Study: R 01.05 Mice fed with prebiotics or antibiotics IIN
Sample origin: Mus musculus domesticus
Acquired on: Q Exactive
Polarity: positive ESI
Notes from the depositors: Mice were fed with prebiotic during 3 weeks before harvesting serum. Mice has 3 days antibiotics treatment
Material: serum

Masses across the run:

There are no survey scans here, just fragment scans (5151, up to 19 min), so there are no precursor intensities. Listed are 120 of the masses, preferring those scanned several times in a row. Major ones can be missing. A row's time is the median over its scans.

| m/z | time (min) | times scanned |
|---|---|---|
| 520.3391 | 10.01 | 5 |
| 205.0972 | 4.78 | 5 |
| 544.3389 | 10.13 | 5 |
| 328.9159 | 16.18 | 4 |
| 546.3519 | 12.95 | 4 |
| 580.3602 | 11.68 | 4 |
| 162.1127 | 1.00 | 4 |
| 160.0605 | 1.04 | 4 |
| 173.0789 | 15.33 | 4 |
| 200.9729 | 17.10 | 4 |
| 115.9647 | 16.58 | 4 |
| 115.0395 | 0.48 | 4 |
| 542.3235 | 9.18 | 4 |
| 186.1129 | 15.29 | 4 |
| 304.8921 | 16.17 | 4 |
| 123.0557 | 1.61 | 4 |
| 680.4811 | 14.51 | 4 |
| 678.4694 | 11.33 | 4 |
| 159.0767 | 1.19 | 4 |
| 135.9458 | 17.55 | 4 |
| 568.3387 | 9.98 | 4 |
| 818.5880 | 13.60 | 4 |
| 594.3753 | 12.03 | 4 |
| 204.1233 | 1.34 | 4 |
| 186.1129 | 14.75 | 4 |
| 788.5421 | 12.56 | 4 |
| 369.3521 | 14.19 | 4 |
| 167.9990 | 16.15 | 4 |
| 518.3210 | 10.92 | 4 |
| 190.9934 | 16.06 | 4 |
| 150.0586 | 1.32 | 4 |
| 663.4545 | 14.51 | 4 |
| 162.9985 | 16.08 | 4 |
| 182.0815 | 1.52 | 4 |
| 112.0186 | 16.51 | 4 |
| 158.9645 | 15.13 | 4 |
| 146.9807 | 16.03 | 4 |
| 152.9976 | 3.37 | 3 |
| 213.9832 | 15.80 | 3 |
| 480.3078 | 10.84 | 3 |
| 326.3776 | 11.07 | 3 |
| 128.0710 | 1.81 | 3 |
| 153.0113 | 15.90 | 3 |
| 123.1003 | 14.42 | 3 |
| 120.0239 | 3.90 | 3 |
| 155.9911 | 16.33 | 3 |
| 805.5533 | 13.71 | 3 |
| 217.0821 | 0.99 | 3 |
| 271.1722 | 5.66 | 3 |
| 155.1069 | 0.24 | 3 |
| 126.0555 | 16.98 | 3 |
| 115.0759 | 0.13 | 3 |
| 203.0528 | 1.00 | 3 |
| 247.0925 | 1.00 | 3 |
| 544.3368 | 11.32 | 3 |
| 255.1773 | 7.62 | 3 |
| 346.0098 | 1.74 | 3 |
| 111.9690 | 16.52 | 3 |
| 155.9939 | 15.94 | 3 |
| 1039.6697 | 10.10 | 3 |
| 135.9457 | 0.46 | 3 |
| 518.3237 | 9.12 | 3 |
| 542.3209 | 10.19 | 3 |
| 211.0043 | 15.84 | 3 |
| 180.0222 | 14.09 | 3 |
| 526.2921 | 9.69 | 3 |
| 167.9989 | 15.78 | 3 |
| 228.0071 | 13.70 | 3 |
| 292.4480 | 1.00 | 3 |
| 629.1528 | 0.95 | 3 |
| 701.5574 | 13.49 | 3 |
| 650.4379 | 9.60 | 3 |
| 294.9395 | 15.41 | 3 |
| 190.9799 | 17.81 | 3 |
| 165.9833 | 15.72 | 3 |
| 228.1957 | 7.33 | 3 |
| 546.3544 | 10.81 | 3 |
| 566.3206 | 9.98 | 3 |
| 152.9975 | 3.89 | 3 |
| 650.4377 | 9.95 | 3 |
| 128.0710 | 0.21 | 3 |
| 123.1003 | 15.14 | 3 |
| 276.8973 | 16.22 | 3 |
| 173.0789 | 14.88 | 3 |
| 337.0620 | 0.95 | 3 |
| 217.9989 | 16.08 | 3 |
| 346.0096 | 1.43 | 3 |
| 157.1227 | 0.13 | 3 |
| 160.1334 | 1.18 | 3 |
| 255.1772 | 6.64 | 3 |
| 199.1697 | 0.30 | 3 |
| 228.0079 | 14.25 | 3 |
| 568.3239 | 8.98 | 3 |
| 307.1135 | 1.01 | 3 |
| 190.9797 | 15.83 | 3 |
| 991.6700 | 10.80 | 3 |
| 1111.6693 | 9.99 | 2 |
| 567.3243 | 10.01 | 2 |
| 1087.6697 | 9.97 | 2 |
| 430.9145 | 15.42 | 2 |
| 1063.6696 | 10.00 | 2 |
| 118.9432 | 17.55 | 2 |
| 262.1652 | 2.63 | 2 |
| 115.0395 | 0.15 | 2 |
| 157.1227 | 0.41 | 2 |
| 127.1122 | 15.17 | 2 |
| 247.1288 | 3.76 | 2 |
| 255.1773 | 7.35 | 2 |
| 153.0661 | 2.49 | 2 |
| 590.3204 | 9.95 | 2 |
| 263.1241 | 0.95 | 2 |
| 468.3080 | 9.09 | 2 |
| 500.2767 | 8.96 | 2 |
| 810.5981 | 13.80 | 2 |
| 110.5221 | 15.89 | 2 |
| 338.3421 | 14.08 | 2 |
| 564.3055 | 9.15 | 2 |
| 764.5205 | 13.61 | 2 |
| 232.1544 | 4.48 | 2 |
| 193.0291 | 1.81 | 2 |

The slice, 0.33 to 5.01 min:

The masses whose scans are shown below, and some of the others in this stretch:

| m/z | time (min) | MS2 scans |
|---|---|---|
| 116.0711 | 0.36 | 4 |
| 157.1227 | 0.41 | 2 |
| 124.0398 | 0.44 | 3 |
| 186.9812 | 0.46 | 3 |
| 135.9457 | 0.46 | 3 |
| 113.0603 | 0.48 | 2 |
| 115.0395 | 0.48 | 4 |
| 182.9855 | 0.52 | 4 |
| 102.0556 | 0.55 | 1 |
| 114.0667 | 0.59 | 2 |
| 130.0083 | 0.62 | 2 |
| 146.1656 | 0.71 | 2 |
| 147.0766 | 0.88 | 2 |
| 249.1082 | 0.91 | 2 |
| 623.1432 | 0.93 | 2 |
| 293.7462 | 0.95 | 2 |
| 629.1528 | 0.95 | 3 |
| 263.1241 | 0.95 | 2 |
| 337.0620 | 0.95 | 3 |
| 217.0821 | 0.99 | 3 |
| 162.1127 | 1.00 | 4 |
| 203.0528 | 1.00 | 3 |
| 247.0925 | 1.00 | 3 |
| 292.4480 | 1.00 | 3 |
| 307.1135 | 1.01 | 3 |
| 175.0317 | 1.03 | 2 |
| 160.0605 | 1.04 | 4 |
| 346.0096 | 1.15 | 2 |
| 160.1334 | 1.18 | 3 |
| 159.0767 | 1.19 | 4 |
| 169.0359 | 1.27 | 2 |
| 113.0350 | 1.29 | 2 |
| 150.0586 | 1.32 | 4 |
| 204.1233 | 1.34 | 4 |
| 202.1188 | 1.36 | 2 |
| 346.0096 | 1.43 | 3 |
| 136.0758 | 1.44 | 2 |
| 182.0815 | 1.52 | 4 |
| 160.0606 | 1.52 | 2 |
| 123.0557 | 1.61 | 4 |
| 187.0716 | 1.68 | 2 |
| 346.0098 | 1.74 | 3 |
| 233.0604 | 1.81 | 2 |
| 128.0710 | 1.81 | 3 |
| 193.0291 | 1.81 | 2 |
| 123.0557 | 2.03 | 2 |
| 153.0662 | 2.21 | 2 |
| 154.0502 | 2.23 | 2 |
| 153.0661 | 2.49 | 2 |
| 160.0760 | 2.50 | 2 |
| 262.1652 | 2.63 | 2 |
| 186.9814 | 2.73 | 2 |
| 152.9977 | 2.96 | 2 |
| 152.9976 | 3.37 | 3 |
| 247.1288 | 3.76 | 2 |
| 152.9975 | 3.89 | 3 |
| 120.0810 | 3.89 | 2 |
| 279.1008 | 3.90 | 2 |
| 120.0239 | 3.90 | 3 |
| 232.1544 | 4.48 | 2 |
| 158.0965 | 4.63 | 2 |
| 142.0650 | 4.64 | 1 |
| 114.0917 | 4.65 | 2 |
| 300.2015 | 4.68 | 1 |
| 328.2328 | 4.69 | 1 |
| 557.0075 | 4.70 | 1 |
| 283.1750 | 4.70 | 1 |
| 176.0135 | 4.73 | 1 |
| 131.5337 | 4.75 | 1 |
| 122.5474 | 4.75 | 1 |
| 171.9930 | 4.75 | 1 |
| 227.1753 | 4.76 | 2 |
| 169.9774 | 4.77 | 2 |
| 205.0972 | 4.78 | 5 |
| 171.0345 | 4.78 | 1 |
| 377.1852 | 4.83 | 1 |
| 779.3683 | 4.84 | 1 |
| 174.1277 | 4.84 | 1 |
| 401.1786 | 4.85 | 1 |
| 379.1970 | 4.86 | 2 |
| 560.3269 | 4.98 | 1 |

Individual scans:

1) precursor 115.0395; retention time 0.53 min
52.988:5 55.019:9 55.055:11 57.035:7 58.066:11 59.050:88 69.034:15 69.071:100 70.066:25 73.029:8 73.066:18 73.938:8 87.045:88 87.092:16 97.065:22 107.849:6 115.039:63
Precursor loses CO to 87.045, CH2O2 to 69.034.

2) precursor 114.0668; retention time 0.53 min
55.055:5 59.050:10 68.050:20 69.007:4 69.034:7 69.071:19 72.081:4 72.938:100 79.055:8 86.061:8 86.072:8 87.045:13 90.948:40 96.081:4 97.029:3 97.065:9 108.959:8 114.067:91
Tentative composition C4H8N3O+.

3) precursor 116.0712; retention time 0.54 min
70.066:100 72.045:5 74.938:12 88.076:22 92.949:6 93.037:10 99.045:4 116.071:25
Likely Proline, O=C(O)C1CCCN1 (C5H9NO2, [M+H]+). Estimated probability 0.72.
Assigned peaks:
- m/z 116.071 C5H10NO2+ precursor
- m/z 88.076 C4H10NO+
- m/z 72.045 C3H6NO+
- m/z 70.066 C4H8N+ pyrrolinium (proline/pyrrolidine immonium)
Possible structures for C5H9NO2 [M+H]+ (probability):
- Proline, O=C(O)C1CCCN1, p=0.72
- other, p=0.28

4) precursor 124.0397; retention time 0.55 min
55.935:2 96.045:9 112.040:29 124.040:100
Likely formula C6H5NO2 ([M+H]+, ion C6H6NO2+). Estimated probability 0.79.
Assigned peaks:
- m/z 124.040 C6H6NO2+ precursor
- m/z 96.045 C5H6NO+
Possible structures for C6H5NO2 [M+H]+ (probability):
- Picolinic acid, O=C(O)c1ccccn1, p=0.06
- 5-hydroxypyridine-2-carbaldehyde, O=Cc1ccc(O)cn1, p=0.04
- other, p=0.90

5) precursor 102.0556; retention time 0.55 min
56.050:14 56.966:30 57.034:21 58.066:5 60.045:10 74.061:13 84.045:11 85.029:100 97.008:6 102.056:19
Likely formula C4H7NO2 ([M+H]+, ion C4H8NO2+). Estimated probability 0.74.
Assigned peaks:
- m/z 102.056 C4H8NO2+ precursor
- m/z 85.029 C4H5O2+
- m/z 84.045 C4H6NO+
- m/z 74.061 C3H8NO+
- m/z 60.045 C2H6NO+
- m/z 58.066 C3H8N+
- m/z 57.034 C3H5O+
- m/z 56.050 C3H6N+
Possible structures for C4H7NO2 [M+H]+ (probability):
- Acetoacetamide, CC(=O)CC(N)=O, p=0.27
- other, p=0.73

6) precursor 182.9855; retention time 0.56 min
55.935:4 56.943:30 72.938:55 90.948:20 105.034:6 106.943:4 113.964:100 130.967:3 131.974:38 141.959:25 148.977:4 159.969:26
Reads as inorganic or metal-containing ion. Estimated probability 0.80.

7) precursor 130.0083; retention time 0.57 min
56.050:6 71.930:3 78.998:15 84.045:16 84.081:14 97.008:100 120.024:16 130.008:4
Probably not a sample metabolite as such: aluminium adduct ion, AlC3H5NO3+. Estimated probability 0.52.

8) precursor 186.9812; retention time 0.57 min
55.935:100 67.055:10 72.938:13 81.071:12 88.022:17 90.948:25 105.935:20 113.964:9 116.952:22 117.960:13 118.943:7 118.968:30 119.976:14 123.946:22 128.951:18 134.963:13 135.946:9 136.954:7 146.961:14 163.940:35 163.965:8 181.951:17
Reads as inorganic or metal-containing ion. Estimated probability 0.80.

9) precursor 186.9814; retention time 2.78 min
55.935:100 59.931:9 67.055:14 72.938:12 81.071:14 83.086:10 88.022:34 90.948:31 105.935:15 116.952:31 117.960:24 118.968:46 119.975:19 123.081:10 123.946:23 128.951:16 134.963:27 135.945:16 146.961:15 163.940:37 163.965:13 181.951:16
Reads as inorganic or metal-containing ion. Estimated probability 0.80.

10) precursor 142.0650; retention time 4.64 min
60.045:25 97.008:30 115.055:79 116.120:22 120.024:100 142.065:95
Composition C10H8N+; not identified further. This scan alone may not settle the call.

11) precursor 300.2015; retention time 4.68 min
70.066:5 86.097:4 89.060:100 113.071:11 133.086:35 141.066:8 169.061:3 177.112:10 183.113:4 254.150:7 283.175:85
Hexaethylene glycol, OCCOCCOCCOCCOCCOCCO; C12H26O7, [M+NH4]+. No standard was run. Estimated probability 0.92. Likely class: Organooxygen compounds.
Assigned peaks:
- m/z 283.175 C12H27O7+
- m/z 133.086 C6H13O3+ (*CCOCCOCCO)
- m/z 89.060 C4H9O2+ (*CCOCCO)
Possible structures for C12H26O7 [M+NH4]+ (probability):
- Hexaethylene glycol, OCCOCCOCCOCCOCCOCCO, p=0.92
- other, p=0.08

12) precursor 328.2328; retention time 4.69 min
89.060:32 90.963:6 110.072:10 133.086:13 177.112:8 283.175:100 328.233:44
[M+NH4]+ of C14H30O7; best candidate, uncertain: CCOCCOCCOCCOCCOCCOCCO. Estimated probability 0.61. Likely class: Organooxygen compounds.
Assigned peaks:
- m/z 328.233 C14H34NO7+ precursor
- m/z 283.175 C12H27O7+
- m/z 177.112 C8H17O4+
- m/z 133.086 C6H13O3+
- m/z 89.060 C4H9O2+
Possible structures for C14H30O7 [M+NH4]+ (probability):
- CCOCCOCCOCCOCCOCCOCCO, p=0.61
- other, p=0.39

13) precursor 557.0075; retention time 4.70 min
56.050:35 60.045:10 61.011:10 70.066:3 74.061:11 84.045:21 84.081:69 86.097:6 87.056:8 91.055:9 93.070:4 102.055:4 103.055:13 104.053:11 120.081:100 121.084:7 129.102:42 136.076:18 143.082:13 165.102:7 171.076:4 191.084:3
No annotation.

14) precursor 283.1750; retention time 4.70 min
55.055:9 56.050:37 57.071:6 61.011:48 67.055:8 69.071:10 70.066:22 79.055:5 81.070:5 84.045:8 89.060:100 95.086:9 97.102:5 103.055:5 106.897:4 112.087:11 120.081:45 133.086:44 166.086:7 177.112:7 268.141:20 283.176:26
Comes out with scan 11, and together they fit one molecule, C12H26O7, as [M+NH4]+ there and [M+H]+ here. From this scan alone: No annotation.

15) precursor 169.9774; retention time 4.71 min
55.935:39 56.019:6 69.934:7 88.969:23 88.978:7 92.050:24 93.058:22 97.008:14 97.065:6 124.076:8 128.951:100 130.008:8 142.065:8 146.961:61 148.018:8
Reads as inorganic or metal-containing ion. Estimated probability 0.80.

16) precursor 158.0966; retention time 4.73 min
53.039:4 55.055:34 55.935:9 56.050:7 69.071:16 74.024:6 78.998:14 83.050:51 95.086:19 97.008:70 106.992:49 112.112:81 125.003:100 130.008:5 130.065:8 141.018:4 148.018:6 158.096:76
Tentative composition C11H12N+. May be an in-source fragment. Much of the strong signal is not assigned to this ion.

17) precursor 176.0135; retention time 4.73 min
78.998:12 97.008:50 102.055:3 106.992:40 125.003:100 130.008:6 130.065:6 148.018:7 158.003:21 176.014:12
Precursor loses H2O to 158.003.

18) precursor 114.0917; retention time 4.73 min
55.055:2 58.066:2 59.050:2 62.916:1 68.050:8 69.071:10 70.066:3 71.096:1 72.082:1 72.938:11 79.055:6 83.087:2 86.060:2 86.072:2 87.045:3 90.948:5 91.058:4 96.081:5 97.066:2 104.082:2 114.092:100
Composition C6H12NO+; not identified further. Estimated probability 1.00.
Assigned peaks:
- m/z 114.092 C6H12NO+ precursor
- m/z 97.066 C6H9O+
- m/z 96.081 C6H10N+
- m/z 86.060 C4H8NO+
- m/z 79.055 C6H7+
- m/z 72.082 C4H10N+
- m/z 70.066 C4H8N+
- m/z 69.071 C5H9+
- m/z 68.050 C4H6N+
- m/z 59.050 C3H7O+
- m/z 58.066 C3H8N+
- m/z 55.055 C4H7+

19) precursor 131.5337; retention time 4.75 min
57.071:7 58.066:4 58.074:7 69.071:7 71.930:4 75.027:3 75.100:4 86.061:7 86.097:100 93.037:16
Unknown.

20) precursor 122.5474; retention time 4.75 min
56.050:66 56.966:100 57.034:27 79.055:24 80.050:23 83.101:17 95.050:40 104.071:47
Not annotated.

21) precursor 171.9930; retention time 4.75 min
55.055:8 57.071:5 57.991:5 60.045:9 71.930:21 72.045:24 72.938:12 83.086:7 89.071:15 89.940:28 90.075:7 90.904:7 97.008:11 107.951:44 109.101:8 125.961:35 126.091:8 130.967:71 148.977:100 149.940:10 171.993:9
Reads as inorganic or metal-containing ion. Estimated probability 0.80.

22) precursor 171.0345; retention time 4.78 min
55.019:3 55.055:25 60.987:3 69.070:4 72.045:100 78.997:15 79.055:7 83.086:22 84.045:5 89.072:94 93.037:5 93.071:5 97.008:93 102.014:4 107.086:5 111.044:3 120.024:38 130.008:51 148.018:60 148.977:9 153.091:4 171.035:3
No annotation.

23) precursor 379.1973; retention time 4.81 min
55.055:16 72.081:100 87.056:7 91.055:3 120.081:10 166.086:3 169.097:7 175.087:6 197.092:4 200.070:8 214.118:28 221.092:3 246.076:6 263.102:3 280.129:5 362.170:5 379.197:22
[M+H]+ of C18H26N4O5; probably Val-Asn-Phe, CC(C)C(N)C(=O)NC(CC(N)=O)C(=O)NC(Cc1ccccc1)C(=O)O or a near isomer. Estimated probability 0.78. Likely class: Polypeptides.
Assigned peaks:
- m/z 379.197 C18H27N4O5+ precursor
- m/z 280.129 C13H18N3O4+
- m/z 214.118 C9H16N3O3+
- m/z 200.070 C12H10NO2+
- m/z 197.092 C9H13N2O3+
- m/z 175.087 C10H11N2O+
- m/z 169.097 C8H13N2O2+
- m/z 120.081 C8H10N+
- m/z 87.056 C3H7N2O+
- m/z 72.081 C4H10N+
- m/z 55.055 C4H7+

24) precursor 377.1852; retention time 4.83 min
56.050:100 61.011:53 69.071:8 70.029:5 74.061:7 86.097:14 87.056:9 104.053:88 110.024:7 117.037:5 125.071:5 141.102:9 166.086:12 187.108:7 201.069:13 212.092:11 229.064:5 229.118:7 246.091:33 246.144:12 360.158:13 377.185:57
Tentatively Met-Asn-Ile, CCC(C)C(NC(=O)C(CC(N)=O)NC(=O)C(N)CCSC)C(=O)O or a related isomer (C15H28N4O5S, [M+H]+). Estimated probability 0.51.
Assigned peaks:
- m/z 377.185 C15H29N4O5S+ precursor
- m/z 360.158 C15H26N3O5S+
- m/z 246.091 C9H16N3O3S+
- m/z 229.118 C10H17N2O4+
- m/z 229.064 C9H13N2O3S+
- m/z 212.092 C10H14NO4+
- m/z 201.069 C8H13N2O2S+
- m/z 187.108 C8H15N2O3+
- m/z 166.086 C9H12NO2+
- m/z 141.102 C7H13N2O+
- m/z 125.071 C6H9N2O+
- m/z 117.037 C5H9OS+
- m/z 110.024 C5H4NO2+
- m/z 104.053 C4H10NS+
- m/z 87.056 C3H7N2O+
- m/z 86.097 C5H12N+
- m/z 74.061 C3H8NO+
- m/z 70.029 C3H4NO+
- m/z 69.071 C5H9+
- m/z 61.011 C2H5S+
- m/z 56.050 C3H6N+
Possible structures for C15H28N4O5S [M+H]+ (probability):
- Met-Asn-Ile, CCC(C)C(NC(=O)C(CC(N)=O)NC(=O)C(N)CCSC)C(=O)O, p=0.35
- other, p=0.65

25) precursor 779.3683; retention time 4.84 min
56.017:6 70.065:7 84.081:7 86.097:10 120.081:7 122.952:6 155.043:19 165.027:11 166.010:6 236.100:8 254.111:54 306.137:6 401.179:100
Appears at about the same time as scan 23, and the two masses fit one molecule, C18H26N4O5, as [M+H]+ there and [2M+Na]+ here. [2M+Na]+ of C18H26N4O5; probably Val-Asn-Phe, CC(C)C(N)C(=O)NC(CC(N)=O)C(=O)NC(Cc1ccccc1)C(=O)O or a near isomer. Another ion of the same compound would help confirm this. Estimated probability 0.73.
Assigned peaks:
- m/z 236.100 C6H14N5O5+
- m/z 120.081 C8H10N+
- m/z 86.097 C5H12N+
- m/z 84.081 C5H10N+
- m/z 70.065 C4H8N+

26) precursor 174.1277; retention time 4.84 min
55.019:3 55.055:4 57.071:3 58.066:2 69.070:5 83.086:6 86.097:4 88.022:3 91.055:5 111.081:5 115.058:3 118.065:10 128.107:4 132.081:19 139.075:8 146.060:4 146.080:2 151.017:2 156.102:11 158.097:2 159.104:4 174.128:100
Tentative composition C12H16N+. Estimated probability 0.87.
Assigned peaks:
- m/z 174.128 C12H16N+ precursor
- m/z 159.104 C11H13N+•
- m/z 158.097 C11H12N+
- m/z 132.081 C9H10N+
- m/z 118.065 C8H8N+
- m/z 91.055 C7H7+
- m/z 86.097 C5H12N+
- m/z 83.086 C6H11+
- m/z 69.070 C5H9+
- m/z 58.066 C3H8N+
- m/z 57.071 C4H9+
- m/z 55.055 C4H7+
Possible structures for C12H15N [M+H]+ (probability):
- 2,2,4-Trimethyl-1,2-dihydroquinoline, CC1=CC(C)(C)Nc2ccccc21, p=0.13
- other, p=0.87

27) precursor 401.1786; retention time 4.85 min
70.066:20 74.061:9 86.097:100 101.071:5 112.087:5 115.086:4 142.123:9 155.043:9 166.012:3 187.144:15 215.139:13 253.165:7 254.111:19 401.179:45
Appears at about the same time as scan 23, and together they fit one molecule, C18H26N4O5, as [M+H]+ there and [M+Na]+ here. [M+Na]+ of C18H26N4O5; probably Val-Asn-Phe, CC(C)C(N)C(=O)NC(CC(N)=O)C(=O)NC(Cc1ccccc1)C(=O)O or a near isomer. Another ion of the same compound would help confirm this. Estimated probability 0.72.
Assigned peaks:
- m/z 401.179 C18H26N4NaO5+ precursor
- m/z 254.111 C9H17N3NaO4+
- m/z 253.165 C10H22N4NaO2+
- m/z 215.139 C10H19N2O3+
- m/z 155.043 C4H8N2NaO3+
- m/z 142.123 C8H16NO+
- m/z 112.087 C5H10N3+
- m/z 101.071 C4H9N2O+
- m/z 86.097 C5H12N+
- m/z 74.061 C3H8NO+
- m/z 70.066 C4H8N+

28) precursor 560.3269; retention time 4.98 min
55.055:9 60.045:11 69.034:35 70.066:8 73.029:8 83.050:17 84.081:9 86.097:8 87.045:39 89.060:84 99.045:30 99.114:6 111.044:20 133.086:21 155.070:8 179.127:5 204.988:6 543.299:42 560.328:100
Tentative composition C24H50NO13+. Estimated probability 0.67.
Assigned peaks:
- m/z 560.328 C24H50NO13+ precursor
- m/z 155.070 C8H11O3+
- m/z 133.086 C6H13O3+
- m/z 111.044 C6H7O2+
- m/z 99.045 C5H7O2+
- m/z 89.060 C4H9O2+
- m/z 87.045 C4H7O2+
- m/z 83.050 C5H7O+
- m/z 73.029 C3H5O2+
- m/z 69.034 C4H5O+
- m/z 55.055 C4H7+
Possible structures for C24H46O13 [M+NH4]+ (probability):
- OCCOCCOCCOCCOCCOC1COC2C(OCCOCCOCCOCCO)COC12 (in silico), p=0.08
- OCCOCCOCCOCCOCCOC=COC=COCCOCCOCCOCCOCCO (in silico), p=0.04
- other, p=0.88

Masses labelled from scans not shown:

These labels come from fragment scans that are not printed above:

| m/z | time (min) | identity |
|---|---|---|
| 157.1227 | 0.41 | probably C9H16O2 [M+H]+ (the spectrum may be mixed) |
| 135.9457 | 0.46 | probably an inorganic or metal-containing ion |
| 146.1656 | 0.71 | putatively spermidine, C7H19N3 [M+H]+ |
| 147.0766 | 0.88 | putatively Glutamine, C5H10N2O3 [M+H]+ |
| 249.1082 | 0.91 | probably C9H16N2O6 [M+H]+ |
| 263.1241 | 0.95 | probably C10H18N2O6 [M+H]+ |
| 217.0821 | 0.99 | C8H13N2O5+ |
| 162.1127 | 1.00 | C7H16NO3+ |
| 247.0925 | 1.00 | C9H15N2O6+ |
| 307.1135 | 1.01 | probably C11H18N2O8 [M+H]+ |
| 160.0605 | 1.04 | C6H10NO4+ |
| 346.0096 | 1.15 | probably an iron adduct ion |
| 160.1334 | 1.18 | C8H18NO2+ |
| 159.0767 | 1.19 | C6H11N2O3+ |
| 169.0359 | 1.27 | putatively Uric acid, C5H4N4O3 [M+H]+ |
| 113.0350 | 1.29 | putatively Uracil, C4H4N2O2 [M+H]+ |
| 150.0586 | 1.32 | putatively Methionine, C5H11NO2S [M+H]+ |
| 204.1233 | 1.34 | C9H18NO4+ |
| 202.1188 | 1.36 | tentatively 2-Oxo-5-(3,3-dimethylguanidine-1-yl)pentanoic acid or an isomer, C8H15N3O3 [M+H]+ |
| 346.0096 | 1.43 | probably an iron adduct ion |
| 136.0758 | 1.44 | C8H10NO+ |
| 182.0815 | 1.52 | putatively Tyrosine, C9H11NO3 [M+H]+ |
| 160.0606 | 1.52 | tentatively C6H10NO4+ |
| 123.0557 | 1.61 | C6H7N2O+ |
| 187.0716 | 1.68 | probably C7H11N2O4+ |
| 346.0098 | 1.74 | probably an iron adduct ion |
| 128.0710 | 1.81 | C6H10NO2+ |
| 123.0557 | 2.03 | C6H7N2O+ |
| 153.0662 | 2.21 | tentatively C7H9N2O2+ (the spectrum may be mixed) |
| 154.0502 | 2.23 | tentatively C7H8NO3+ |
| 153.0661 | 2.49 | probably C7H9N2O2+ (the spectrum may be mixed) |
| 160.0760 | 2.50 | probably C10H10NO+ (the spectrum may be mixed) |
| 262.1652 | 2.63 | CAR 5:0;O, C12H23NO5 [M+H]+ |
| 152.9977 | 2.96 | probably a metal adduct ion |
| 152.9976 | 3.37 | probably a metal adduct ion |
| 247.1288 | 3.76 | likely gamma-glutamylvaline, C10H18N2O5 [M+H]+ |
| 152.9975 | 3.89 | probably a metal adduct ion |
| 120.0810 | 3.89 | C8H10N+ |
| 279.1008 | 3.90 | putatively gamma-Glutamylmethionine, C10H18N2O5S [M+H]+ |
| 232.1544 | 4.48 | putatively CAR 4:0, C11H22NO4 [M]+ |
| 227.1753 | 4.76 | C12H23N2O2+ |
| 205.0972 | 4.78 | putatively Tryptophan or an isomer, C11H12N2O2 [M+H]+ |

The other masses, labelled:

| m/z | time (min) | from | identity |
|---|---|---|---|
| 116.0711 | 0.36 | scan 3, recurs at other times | likely Proline, C5H9NO2 [M+H]+ (perhaps background, or a peak's tail) |
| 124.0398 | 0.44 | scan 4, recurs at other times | probably C6H5NO2 [M+H]+ (perhaps background, or a peak's tail) |
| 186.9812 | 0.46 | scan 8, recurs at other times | probably an inorganic or metal-containing ion (perhaps background, or a peak's tail) |
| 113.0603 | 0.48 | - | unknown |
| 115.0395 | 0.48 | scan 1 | unknown |
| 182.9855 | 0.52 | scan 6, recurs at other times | probably an inorganic or metal-containing ion (perhaps background, or a peak's tail) |
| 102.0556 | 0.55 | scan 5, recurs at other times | probably C4H7NO2 [M+H]+ (perhaps background, or a peak's tail) |
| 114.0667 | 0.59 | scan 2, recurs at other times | tentatively C4H8N3O+ (perhaps background, or a peak's tail) |
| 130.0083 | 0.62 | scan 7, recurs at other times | probably an aluminium adduct ion (perhaps background, or a peak's tail) |
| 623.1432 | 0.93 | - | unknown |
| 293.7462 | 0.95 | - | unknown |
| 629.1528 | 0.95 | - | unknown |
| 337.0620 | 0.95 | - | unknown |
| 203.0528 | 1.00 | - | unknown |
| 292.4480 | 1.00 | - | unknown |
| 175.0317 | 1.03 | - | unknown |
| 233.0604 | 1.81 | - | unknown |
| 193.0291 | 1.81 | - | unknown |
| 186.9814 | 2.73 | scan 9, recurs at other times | probably an inorganic or metal-containing ion (perhaps background, or a peak's tail) |
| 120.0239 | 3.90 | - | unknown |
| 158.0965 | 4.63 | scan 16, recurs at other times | tentatively C11H12N+ (the spectrum may be mixed) (perhaps background, or a peak's tail) |
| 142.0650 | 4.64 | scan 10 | probably C10H8N+ |
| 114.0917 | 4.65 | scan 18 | C6H12NO+ |
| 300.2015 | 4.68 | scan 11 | Hexaethylene glycol, C12H26O7 [M+NH4]+, usually a lab contaminant |
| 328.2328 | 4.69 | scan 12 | tentatively CCOCCOCCOCCOCCOCCOCCO, C14H30O7 [M+NH4]+, usually a lab contaminant |
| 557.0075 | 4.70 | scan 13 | unknown |
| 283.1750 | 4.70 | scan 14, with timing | probably [M+H]+ of the molecule that gives 300.2015 (Hexaethylene glycol), usually a lab contaminant |
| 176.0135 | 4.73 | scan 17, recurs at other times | unknown (perhaps background, or a peak's tail) |
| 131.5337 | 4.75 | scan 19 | unknown |
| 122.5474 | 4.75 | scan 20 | unknown |
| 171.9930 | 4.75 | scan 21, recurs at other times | probably an inorganic or metal-containing ion (perhaps background, or a peak's tail) |
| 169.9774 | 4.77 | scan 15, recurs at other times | probably an inorganic or metal-containing ion (perhaps background, or a peak's tail) |
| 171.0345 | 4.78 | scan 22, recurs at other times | unknown (perhaps background, or a peak's tail) |
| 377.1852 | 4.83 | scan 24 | tentatively Met-Asn-Ile or an isomer, C15H28N4O5S [M+H]+ |
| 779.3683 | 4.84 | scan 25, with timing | probably [2M+Na]+ of the molecule that gives 379.1970 (likely Val-Asn-Phe or an isomer) |
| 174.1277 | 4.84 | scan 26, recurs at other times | tentatively C12H16N+ (perhaps background, or a peak's tail) |
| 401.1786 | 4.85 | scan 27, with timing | probably [M+Na]+ of the molecule that gives 379.1970 (likely Val-Asn-Phe or an isomer) |
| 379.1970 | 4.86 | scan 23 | likely Val-Asn-Phe or an isomer, C18H26N4O5 [M+H]+ |
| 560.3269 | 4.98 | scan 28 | tentatively C24H50NO13+ |

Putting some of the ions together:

- At 4.68 min, 2 masses probably come from one molecule, Hexaethylene glycol (C12H26O7), usually a lab contaminant: 300.2015 [M+NH4]+ and 283.1750 [M+H]+.
- At 4.86 min, 3 masses probably come from one molecule, likely Val-Asn-Phe or an isomer (C18H26N4O5): 379.1970 [M+H]+, 401.1786 [M+Na]+ and 779.3683 [2M+Na]+.